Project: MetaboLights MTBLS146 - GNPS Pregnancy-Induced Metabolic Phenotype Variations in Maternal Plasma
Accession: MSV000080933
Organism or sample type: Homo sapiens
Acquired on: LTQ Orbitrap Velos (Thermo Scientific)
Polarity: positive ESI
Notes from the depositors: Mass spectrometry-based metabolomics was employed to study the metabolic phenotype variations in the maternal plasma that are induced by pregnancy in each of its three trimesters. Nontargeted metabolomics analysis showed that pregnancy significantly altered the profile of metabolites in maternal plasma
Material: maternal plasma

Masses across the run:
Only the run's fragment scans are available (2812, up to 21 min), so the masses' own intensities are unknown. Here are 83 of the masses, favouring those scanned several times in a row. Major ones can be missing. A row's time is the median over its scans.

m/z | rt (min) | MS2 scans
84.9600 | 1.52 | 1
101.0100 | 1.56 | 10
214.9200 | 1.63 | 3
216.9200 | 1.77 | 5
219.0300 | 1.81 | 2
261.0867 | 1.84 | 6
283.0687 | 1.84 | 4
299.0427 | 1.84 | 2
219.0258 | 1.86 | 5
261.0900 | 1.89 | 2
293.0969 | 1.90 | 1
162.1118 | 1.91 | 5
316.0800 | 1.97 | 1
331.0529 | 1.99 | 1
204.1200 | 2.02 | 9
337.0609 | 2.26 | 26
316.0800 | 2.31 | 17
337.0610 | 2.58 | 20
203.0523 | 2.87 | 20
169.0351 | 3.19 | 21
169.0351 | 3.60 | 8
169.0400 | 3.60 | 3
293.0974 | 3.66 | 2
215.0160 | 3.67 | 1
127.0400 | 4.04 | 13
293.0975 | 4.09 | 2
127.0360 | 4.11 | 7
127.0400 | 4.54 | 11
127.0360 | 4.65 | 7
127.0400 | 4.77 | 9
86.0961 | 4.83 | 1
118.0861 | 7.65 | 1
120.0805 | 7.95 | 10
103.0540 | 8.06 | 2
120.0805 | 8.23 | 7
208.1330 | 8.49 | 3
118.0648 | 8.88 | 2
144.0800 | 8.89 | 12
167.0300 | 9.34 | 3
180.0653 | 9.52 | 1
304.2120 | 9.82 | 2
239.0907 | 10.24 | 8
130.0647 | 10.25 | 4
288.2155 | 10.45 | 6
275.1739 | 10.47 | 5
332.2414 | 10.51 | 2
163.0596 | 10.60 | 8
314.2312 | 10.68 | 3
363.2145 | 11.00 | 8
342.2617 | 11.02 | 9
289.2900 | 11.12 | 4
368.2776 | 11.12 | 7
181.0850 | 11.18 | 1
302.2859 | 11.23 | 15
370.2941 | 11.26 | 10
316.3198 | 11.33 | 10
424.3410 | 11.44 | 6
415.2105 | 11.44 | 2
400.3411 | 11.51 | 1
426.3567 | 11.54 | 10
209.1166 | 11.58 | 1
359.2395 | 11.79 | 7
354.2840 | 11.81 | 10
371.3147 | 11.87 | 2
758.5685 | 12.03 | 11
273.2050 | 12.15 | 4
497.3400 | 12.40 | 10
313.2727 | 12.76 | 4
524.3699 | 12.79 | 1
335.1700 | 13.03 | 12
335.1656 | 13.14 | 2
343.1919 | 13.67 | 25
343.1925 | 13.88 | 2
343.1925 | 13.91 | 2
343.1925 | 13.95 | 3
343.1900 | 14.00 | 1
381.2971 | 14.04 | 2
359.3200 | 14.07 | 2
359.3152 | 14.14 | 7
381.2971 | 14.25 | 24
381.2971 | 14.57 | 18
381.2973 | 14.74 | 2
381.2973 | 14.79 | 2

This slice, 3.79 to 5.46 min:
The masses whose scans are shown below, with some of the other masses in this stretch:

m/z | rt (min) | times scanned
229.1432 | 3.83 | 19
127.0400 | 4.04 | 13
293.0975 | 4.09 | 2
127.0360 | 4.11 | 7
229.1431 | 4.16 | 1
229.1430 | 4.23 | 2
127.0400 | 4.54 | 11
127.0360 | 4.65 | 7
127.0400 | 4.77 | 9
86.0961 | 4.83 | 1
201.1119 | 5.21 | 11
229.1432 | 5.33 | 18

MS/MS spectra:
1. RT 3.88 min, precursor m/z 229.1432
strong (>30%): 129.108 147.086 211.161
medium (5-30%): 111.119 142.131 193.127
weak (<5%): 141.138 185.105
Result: Best ion formula, uncertain: C12H21O4+. A better scan would help confirm this. Much of the strong signal is not assigned to this ion.

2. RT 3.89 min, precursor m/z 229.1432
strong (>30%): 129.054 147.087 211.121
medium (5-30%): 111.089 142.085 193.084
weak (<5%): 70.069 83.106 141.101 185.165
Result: Best ion formula, uncertain: C12H21O4+. A better scan would help confirm this. Much of the strong signal is not assigned to this ion.

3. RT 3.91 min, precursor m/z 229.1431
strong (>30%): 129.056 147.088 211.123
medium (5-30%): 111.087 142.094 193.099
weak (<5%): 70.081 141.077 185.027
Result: Best ion formula, uncertain: C12H21O4+. A better scan would help confirm this. Much of the strong signal is not assigned to this ion.

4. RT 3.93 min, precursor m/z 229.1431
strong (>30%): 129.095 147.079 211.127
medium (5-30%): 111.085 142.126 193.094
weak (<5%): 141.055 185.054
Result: Best ion formula, uncertain: C12H21O4+. A better scan would help confirm this. Much of the strong signal is not assigned to this ion.

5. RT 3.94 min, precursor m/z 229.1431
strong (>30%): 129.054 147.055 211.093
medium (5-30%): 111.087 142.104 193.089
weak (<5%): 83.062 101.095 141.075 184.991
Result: Best ion formula, uncertain: C12H21O4+. A better scan would help confirm this. Much of the strong signal is not assigned to this ion.

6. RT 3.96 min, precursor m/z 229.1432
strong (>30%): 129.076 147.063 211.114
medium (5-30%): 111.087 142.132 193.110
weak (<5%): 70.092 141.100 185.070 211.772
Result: The ion is C12H21O4+. A better scan would help confirm this. Much of the strong signal is not assigned to this ion.

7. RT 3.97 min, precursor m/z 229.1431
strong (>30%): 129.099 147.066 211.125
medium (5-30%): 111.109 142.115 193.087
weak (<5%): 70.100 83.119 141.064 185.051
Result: Best ion formula, uncertain: C12H21O4+. A better scan would help confirm this. Much of the strong signal is not assigned to this ion.

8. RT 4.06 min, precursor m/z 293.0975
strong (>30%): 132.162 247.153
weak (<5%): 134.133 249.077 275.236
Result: Best ion formula, uncertain: C10H17N2O8+. This ion alone may not settle the call. Much of the strong signal is not assigned to this ion.

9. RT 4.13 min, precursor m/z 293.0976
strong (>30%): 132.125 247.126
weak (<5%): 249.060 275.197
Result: Best ion formula, uncertain: C10H17N2O8+. This ion alone may not settle the call.

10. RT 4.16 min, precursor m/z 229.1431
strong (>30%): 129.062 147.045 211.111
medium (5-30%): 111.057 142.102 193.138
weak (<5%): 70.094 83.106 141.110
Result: Best ion formula, uncertain: C12H21O4+. A better scan would help confirm this. Much of the strong signal is not assigned to this ion.

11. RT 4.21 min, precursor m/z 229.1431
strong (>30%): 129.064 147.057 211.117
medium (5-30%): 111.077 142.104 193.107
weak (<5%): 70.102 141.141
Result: Best ion formula, uncertain: C12H21O4+. A better scan would help confirm this. Much of the strong signal is not assigned to this ion.

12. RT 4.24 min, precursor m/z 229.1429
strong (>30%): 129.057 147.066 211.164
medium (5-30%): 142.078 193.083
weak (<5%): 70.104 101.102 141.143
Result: The ion is C12H21O4+. A better scan would help confirm this. Much of the strong signal is not assigned to this ion.

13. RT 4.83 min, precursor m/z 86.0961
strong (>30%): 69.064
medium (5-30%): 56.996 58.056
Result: Best ion formula, uncertain: C5H12N+. A better scan would help confirm this. Much of the strong signal is not assigned to this ion.

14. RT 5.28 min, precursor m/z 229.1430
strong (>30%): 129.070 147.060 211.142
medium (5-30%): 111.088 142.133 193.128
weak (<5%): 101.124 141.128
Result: Best ion formula, uncertain: C12H21O4+. A better scan would help confirm this. Much of the strong signal is not assigned to this ion.

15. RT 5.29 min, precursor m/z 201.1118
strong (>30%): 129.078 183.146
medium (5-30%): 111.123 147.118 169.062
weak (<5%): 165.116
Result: Best ion formula, uncertain: C10H17O4+. A better scan would help confirm this. Much of the strong signal is not assigned to this ion.

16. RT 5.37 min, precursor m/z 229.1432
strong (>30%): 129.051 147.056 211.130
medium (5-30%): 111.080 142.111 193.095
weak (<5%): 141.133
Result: Best ion formula, uncertain: C12H21O4+. A better scan would help confirm this.

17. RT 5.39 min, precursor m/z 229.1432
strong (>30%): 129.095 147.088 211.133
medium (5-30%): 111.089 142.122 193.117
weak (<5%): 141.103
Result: C12H21O4+; most likely C12H20O4 as [M+H]+. No structure assigned.
Annotated peaks: 211.133: C12H19O3+ loss of H2O

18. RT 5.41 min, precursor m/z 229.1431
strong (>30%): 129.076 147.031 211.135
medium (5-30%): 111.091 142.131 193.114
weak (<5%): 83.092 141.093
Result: Best ion formula, uncertain: C12H21O4+. A better scan would help confirm this.

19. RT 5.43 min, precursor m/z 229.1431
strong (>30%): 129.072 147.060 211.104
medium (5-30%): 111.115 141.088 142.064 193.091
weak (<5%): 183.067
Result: The ion is C12H21O4+. A better scan would help confirm this. Much of the strong signal is not assigned to this ion.

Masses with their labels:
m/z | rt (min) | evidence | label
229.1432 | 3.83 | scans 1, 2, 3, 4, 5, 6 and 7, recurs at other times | tentatively C12H21O4+ (the spectrum may be mixed) (perhaps background, or a peak's tail)
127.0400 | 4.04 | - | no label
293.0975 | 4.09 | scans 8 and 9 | tentatively C10H17N2O8+ (the spectrum may be mixed)
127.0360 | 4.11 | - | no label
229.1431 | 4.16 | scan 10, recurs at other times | tentatively C12H21O4+ (the spectrum may be mixed) (perhaps background, or a peak's tail)
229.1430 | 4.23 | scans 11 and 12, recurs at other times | tentatively C12H21O4+ (the spectrum may be mixed) (perhaps background, or a peak's tail)
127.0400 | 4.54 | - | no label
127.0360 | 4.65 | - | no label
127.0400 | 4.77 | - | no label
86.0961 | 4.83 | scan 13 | tentatively C5H12N+ (the spectrum may be mixed)
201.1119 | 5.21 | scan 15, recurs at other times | tentatively C10H17O4+ (the spectrum may be mixed) (perhaps background, or a peak's tail)
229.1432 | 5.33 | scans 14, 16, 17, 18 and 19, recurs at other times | probably C12H20O4 [M+H]+ (perhaps background, or a peak's tail)